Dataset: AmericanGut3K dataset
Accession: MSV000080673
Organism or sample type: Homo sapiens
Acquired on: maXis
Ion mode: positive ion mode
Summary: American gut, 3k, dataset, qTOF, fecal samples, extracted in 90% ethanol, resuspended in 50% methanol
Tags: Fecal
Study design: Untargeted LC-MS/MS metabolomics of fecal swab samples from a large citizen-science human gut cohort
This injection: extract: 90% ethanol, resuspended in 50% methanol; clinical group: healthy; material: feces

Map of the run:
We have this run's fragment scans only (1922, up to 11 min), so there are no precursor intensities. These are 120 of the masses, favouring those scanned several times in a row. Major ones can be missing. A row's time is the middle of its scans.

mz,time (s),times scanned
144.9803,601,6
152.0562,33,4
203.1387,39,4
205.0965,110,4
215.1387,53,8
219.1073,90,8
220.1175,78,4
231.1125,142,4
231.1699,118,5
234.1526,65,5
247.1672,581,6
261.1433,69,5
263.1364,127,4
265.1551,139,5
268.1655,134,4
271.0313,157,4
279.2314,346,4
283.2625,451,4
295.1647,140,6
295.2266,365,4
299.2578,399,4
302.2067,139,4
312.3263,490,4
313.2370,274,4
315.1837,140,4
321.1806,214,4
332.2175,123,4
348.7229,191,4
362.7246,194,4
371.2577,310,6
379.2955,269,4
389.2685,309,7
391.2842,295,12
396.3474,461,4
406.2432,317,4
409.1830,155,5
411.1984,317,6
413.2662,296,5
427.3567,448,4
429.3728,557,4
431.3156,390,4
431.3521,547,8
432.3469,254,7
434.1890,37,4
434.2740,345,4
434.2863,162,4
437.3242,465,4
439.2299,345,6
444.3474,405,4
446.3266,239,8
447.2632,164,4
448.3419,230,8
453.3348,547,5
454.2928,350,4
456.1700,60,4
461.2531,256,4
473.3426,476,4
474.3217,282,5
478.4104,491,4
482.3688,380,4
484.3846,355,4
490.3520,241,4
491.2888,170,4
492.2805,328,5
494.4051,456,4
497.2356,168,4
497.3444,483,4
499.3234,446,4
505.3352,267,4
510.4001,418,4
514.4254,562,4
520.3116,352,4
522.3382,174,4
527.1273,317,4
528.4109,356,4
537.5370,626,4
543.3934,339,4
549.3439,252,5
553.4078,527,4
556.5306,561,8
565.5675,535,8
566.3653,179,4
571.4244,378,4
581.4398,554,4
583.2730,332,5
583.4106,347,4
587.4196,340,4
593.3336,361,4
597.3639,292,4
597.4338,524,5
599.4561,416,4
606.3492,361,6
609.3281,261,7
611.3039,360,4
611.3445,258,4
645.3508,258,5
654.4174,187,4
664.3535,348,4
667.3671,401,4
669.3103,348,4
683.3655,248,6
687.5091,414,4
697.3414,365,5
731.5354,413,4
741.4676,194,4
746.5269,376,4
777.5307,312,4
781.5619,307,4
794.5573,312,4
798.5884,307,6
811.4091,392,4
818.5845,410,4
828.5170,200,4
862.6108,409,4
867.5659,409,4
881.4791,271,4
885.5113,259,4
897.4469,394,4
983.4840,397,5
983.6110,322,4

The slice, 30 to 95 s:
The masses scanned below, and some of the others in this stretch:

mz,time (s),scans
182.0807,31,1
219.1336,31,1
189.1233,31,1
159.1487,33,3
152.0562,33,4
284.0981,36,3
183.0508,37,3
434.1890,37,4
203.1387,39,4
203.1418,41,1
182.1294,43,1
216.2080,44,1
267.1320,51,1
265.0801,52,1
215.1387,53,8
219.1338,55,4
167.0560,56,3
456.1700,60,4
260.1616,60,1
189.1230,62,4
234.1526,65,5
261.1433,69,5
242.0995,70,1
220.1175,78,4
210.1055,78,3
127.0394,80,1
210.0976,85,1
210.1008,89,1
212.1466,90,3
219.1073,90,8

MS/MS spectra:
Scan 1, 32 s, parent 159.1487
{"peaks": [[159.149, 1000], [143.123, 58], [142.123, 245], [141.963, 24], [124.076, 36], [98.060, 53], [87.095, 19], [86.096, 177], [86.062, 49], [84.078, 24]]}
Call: Ion C8H19N2O+, likely [M+H]+ of C8H18N2O; structure open. This scan alone may not settle the call. (p = 0.77).
Structure candidates for C8H18N2O [M+H]+, most likely first: C3:0 Cadaverine, CCC(=O)NCCCCCN 0.15; CC(=O)CNCCCCCN (in silico) 0.03; 4-amino-N-butylbutanamide, CCCCNC(=O)CCCN 0.03; none of these 0.79
Peaks: 86.096 = C5H12N+; 142.123 = C8H16NO+; 159.149 = C8H19N2O+ (precursor)

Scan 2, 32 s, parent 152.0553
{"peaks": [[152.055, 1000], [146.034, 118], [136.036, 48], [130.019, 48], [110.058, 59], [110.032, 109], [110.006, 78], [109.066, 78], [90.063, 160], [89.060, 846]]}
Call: The ion is C4H10NO5+. This scan alone may not settle the call.

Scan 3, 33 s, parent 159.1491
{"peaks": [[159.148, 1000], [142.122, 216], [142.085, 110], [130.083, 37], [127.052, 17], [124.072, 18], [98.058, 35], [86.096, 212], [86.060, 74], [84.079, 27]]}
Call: Ion C8H19N2O+, likely [M+H]+ of C8H18N2O; structure open. (p = 0.83).
Structure candidates for C8H18N2O [M+H]+, most likely first: C3:0 Cadaverine, CCC(=O)NCCCCCN 0.16; CC(=O)CNCCCCCN (in silico) 0.04; 4-amino-N-butylbutanamide, CCCCNC(=O)CCCN 0.03; none of these 0.77
Peaks: 86.060 = C4H8NO+; 86.096 = C5H12N+; 142.122 = C8H16NO+; 159.148 = C8H19N2O+ (precursor)

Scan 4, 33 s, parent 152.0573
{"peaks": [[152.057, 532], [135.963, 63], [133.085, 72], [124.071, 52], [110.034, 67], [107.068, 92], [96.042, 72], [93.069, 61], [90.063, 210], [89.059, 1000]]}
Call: The ion is C5H6N5O+. This scan alone may not settle the call. Some main peaks are unassigned, so the spectrum may be mixed.

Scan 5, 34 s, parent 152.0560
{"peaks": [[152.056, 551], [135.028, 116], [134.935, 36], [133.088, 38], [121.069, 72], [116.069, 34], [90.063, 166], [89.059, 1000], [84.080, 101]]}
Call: Ion formula probably C4H10NO5+. This scan alone may not settle the call.

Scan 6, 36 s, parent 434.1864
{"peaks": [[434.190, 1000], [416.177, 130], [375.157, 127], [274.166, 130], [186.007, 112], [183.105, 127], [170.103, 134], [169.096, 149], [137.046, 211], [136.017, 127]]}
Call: Ion formula probably C25H28N3O2S+. This scan alone may not settle the call.

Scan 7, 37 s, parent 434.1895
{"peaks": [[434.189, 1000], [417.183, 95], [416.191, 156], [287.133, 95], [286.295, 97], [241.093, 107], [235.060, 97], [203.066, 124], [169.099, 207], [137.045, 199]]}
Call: Ion formula probably C25H28N3O2S+. This scan alone may not settle the call.

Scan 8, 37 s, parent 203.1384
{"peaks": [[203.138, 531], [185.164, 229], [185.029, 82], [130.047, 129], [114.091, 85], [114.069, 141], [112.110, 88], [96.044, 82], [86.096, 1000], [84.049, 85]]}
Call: Ion formula probably C9H19N2O3+. (p = 0.61). Class: Carboxylic acids and derivatives.
Peaks: 86.096 = C5H12N+; 96.044 = C5H6NO+; 114.091 = C6H12NO+; 203.138 = C9H19N2O3+ (precursor)

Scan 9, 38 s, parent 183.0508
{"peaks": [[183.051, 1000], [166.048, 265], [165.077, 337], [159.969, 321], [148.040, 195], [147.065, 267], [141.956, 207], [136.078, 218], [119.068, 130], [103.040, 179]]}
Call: Ion formula probably C6H7N4O3+. This scan alone may not settle the call.

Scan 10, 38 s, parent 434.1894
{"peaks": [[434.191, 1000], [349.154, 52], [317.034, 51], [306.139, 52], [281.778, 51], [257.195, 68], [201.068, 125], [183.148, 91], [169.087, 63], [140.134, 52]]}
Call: Ion formula probably C25H28N3O2S+. This scan alone may not settle the call.

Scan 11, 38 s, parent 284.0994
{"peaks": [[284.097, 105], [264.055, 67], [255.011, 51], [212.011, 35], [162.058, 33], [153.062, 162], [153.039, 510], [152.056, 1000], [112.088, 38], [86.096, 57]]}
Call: [M+H]+ of C10H13N5O5; a weak lead is Guanosine, Nc1nc2c(ncn2C2OC(CO)C(O)C2O)c(=O)[nH]1 or something close to it. (p = 0.53).
Structure candidates for C10H13N5O5 [M+H]+, most likely first: Guanosine, Nc1nc2c(ncn2C2OC(CO)C(O)C2O)c(=O)[nH]1 0.17; none of these 0.83
Peaks: 152.056 = C5H6N5O+; 284.097 = C10H14N5O5+ (precursor)

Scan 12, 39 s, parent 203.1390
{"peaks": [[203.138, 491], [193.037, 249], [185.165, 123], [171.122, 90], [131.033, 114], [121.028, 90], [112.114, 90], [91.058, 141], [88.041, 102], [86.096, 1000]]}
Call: Ion formula probably C9H19N2O3+. (p = 0.59).
Structure candidates for C9H18N2O3 [M+H]+, most likely first: Leu-ala, CC(C)CC(N)C(=O)NC(C)C(=O)O 0.22; Ala-Ile, CCC(C)C(NC(=O)C(C)N)C(=O)O 0.03; none of these 0.75
Peaks: 86.096 = C5H12N+; 203.138 = C9H19N2O3+ (precursor)

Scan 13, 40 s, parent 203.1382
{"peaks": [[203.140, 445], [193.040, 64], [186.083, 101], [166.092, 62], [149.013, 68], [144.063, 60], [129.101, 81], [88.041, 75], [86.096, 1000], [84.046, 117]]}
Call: Ion C9H19N2O3+, likely [M+H]+ of C9H18N2O3; structure open. (p = 0.73).
Peaks: 86.096 = C5H12N+; 203.140 = C9H19N2O3+ (precursor)

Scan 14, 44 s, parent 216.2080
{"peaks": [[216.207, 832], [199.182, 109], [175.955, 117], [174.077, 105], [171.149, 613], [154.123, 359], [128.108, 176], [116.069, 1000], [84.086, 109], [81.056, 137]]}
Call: Ion formula probably C11H26N3O+. This scan alone may not settle the call.

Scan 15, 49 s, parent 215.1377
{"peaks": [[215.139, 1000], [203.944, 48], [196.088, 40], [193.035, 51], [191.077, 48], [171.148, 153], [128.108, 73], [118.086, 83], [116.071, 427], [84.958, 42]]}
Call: Ion C10H19N2O3+, likely [M+H]+ of C10H18N2O3; structure open. This scan alone may not settle the call. (p = 0.81).
Peaks: 116.071 = C5H10NO2+; 118.086 = C5H12NO2+; 128.108 = C7H14NO+; 171.148 = C9H19N2O+; 215.139 = C10H19N2O3+ (precursor)

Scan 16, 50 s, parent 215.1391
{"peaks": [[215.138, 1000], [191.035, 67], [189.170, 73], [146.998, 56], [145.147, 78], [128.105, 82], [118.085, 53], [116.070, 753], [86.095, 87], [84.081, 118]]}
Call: Ion C10H19N2O3+, likely [M+H]+ of C10H18N2O3; structure open. This scan alone may not settle the call. (p = 0.83).
Peaks: 84.081 = C5H10N+; 116.070 = C5H10NO2+; 118.085 = C5H12NO2+; 215.138 = C10H19N2O3+ (precursor)

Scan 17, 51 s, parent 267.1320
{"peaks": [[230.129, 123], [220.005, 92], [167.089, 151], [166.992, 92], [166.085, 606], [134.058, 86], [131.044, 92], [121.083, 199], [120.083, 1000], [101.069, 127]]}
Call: Ion formula probably C13H19N2O4+. This scan alone may not settle the call. Some main peaks are unassigned, so the spectrum may be mixed.

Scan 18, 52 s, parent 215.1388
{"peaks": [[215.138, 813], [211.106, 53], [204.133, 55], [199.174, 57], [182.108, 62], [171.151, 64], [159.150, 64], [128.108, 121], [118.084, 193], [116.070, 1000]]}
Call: Ion C10H19N2O3+, likely [M+H]+ of C10H18N2O3; structure open. (p = 0.89).
Peaks: 116.070 = C5H10NO2+; 159.150 = C8H19N2O+; 215.138 = C10H19N2O3+ (precursor)

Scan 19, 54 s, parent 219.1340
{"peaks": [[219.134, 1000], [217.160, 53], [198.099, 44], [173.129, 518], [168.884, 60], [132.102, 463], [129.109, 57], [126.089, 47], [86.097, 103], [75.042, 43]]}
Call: [M+H]+ of C9H18N2O4; a weak lead is Serylleucine, CC(C)CC(NC(=O)C(N)CO)C(=O)O or something close to it. This scan alone may not settle the call. (p = 0.55).
Structure candidates for C9H18N2O4 [M+H]+, most likely first: Serylleucine, CC(C)CC(NC(=O)C(N)CO)C(=O)O 0.41; CC(C)CC(NC(=O)C(O)CN)C(=O)O 0.11; none of these 0.48
Peaks: 86.097 = C5H12N+; 132.102 = C6H14NO2+; 173.129 = C8H17N2O2+; 219.134 = C9H19N2O4+ (precursor)

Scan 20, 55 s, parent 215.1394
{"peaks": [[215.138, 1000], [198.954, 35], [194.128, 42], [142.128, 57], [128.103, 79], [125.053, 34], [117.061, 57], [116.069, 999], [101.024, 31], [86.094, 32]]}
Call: Ion C10H19N2O3+, likely [M+H]+ of C10H18N2O3; structure open. This scan alone may not settle the call. (p = 0.92).
Peaks: 116.069 = C5H10NO2+; 215.138 = C10H19N2O3+ (precursor)

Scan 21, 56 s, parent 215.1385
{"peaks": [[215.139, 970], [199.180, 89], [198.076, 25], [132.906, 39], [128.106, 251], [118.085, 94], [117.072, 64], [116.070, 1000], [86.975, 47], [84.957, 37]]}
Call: Ion C10H19N2O3+, likely [M+H]+ of C10H18N2O3; structure open. This scan alone may not settle the call. (p = 0.83).
Peaks: 116.070 = C5H10NO2+; 128.106 = C7H14NO+; 215.139 = C10H19N2O3+ (precursor)

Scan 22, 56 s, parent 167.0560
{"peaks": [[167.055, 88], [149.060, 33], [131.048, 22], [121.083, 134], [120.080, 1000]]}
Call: Ion formula probably C6H7N4O2+. This spectrum alone may not be enough to confirm it. Some main peaks are unassigned, so the spectrum may be mixed.

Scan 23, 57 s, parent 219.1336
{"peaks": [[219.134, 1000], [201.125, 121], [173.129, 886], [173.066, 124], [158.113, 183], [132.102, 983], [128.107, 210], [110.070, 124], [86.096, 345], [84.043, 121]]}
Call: Ion C9H19N2O4+, likely [M+H]+ of C9H18N2O4; structure open. This scan alone may not settle the call. (p = 0.90).
Structure candidates for C9H18N2O4 [M+H]+, most likely first: Serylleucine, CC(C)CC(NC(=O)C(N)CO)C(=O)O 0.39; CC(C)CC(NC(=O)C(O)CN)C(=O)O 0.12; Ser-Ile, CCC(C)C(NC(=O)C(N)CO)C(=O)O 0.03; none of these 0.46
Peaks: 86.096 = C5H12N+; 128.107 = C7H14NO+; 132.102 = C6H14NO2+; 173.129 = C8H17N2O2+; 219.134 = C9H19N2O4+ (precursor)

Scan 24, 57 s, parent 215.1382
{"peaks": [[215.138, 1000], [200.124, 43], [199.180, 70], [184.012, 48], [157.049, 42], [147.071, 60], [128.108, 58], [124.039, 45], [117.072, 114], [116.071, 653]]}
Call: Ion C10H19N2O3+, likely [M+H]+ of C10H18N2O3; structure open. (p = 0.92). Class: Carboxylic acids and derivatives. This scan alone may not settle the call.
Peaks: 116.071 = C5H10NO2+; 215.138 = C10H19N2O3+ (precursor)

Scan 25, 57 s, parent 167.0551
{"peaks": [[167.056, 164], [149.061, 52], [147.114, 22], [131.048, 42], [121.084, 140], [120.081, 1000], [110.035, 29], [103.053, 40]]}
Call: Ion formula probably C6H7N4O2+. This spectrum alone may not be enough to confirm it. Some main peaks are unassigned, so the spectrum may be mixed.

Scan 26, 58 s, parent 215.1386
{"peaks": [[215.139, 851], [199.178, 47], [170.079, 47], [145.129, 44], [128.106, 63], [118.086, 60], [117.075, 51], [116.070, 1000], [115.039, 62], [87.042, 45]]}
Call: Ion C10H19N2O3+, likely [M+H]+ of C10H18N2O3; structure open. This scan alone may not settle the call. (p = 0.88).
Peaks: 115.039 = C5H7O3+; 116.070 = C5H10NO2+; 118.086 = C5H12NO2+; 128.106 = C7H14NO+; 215.139 = C10H19N2O3+ (precursor)

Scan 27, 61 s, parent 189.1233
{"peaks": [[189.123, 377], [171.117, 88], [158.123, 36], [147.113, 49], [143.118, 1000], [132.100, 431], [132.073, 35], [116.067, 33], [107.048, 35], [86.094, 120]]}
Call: Likely Gly-Leu, CC(C)CC(NC(=O)CN)C(=O)O or a close isomer (C8H16N2O3, [M+H]+). This scan alone may not settle the call. (p = 0.76).
Peaks: 143.118 = C7H15N2O+; 147.113 = C6H15N2O2+; 189.123 = C8H17N2O3+ (precursor)

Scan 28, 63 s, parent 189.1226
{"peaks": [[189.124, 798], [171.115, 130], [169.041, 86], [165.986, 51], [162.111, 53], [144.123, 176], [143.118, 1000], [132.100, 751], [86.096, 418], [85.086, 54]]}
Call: [M+H]+, C8H16N2O3, CC(C)CC(NC(=O)CN)C(=O)O, Gly-Leu [level 2] No standard was run, so an isomer is possible.
Peaks: 86.096 = C5H12N+; 143.118 = C7H15N2O+; 189.124 = C8H17N2O3+ (precursor)

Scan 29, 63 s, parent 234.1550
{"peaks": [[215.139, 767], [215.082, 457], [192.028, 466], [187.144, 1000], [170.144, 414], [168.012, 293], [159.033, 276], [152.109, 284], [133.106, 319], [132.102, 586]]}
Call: Not annotated.

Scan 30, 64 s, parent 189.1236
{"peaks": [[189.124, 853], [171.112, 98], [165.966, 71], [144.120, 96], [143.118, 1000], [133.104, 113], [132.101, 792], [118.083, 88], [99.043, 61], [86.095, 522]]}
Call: The ion is C8H17N2O3+. This scan alone may not settle the call.

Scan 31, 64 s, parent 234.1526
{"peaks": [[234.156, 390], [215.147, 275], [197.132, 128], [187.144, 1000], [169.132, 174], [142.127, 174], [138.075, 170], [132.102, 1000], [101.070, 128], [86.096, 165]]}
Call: Low-mass fragments fit 132.102 C6H14NO2+, 86.096 C5H12N+. Possible markers: 86.096 (leucine or isoleucine immonium).

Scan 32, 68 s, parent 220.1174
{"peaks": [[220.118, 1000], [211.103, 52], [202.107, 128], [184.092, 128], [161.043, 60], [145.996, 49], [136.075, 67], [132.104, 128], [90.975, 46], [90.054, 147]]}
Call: Ion C9H18NO5+, likely [M+H]+ of C9H17NO5; structure open.

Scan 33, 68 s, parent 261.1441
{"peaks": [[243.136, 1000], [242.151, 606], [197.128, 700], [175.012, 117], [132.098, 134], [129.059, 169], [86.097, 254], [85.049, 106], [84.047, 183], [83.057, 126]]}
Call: Ion formula probably C11H21N2O5+. This scan alone may not settle the call.

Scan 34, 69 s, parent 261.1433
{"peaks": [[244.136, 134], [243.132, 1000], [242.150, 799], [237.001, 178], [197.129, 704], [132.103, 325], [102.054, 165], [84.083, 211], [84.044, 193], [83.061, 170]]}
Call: Ion formula probably C11H21N2O5+. This scan alone may not settle the call.

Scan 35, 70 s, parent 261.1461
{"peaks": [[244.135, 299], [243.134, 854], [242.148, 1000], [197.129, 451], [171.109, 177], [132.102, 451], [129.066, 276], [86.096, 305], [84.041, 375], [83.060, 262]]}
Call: Ion formula probably C11H21N2O5+. This scan alone may not settle the call. (p = 0.71).
Peaks: 83.060 = C4H7N2+; 86.096 = C5H12N+; 129.066 = C5H9N2O2+; 132.102 = C6H14NO2+; 197.129 = C10H17N2O2+; 243.134 = C11H19N2O4+

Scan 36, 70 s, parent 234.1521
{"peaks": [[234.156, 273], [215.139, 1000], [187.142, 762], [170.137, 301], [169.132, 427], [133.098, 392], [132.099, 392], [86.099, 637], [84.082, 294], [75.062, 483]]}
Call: Not annotated.

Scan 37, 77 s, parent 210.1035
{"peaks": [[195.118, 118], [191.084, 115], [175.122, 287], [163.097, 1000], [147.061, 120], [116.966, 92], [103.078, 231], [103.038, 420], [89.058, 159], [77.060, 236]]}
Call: No annotation.

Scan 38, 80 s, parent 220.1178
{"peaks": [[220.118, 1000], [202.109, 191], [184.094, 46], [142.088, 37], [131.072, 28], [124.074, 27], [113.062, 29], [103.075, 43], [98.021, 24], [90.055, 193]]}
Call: The ion is C9H18NO5+. This scan alone may not settle the call.

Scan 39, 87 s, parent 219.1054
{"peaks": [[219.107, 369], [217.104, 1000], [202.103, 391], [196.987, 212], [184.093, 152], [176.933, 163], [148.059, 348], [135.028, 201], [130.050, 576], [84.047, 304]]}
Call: Not annotated.

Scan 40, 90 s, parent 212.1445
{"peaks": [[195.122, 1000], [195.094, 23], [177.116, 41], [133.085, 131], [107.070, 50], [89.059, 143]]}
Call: No confident match or formula.

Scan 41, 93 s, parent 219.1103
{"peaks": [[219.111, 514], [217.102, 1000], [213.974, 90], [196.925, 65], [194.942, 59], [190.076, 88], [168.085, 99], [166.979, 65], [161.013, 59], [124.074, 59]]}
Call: Ion formula probably C10H16N2NaO2+. Another ion of the same compound would help confirm this.

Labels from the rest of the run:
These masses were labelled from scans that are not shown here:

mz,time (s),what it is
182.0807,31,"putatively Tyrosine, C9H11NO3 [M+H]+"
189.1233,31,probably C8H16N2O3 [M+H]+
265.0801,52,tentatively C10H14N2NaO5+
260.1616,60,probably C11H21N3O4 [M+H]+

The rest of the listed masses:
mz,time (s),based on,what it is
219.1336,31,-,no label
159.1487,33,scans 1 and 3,probably C8H18N2O [M+H]+
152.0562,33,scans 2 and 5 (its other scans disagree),probably C4H10NO5+
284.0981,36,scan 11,"tentatively Guanosine or an isomer, C10H13N5O5 [M+H]+"
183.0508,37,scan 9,tentatively C6H7N4O3+
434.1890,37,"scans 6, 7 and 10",tentatively C25H28N3O2S+
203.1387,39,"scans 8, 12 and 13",probably C9H18N2O3 [M+H]+
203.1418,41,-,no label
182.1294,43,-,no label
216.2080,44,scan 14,tentatively C11H26N3O+
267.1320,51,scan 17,tentatively C13H19N2O4+ (the spectrum may be mixed)
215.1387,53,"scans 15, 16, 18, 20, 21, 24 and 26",probably C10H18N2O3 [M+H]+
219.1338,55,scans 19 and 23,"tentatively Serylleucine or an isomer, C9H18N2O4 [M+H]+"
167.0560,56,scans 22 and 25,tentatively C6H7N4O2+ (the spectrum may be mixed)
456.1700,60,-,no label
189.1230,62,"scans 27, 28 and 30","likely Gly-Leu or an isomer, C8H16N2O3 [M+H]+"
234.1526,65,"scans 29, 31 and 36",no label
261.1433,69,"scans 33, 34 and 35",tentatively C11H21N2O5+
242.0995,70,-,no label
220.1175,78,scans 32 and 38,probably C9H17NO5 [M+H]+
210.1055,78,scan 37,no label
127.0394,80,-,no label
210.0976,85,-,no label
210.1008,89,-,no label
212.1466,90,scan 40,no label
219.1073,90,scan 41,tentatively C10H16N2NaO2+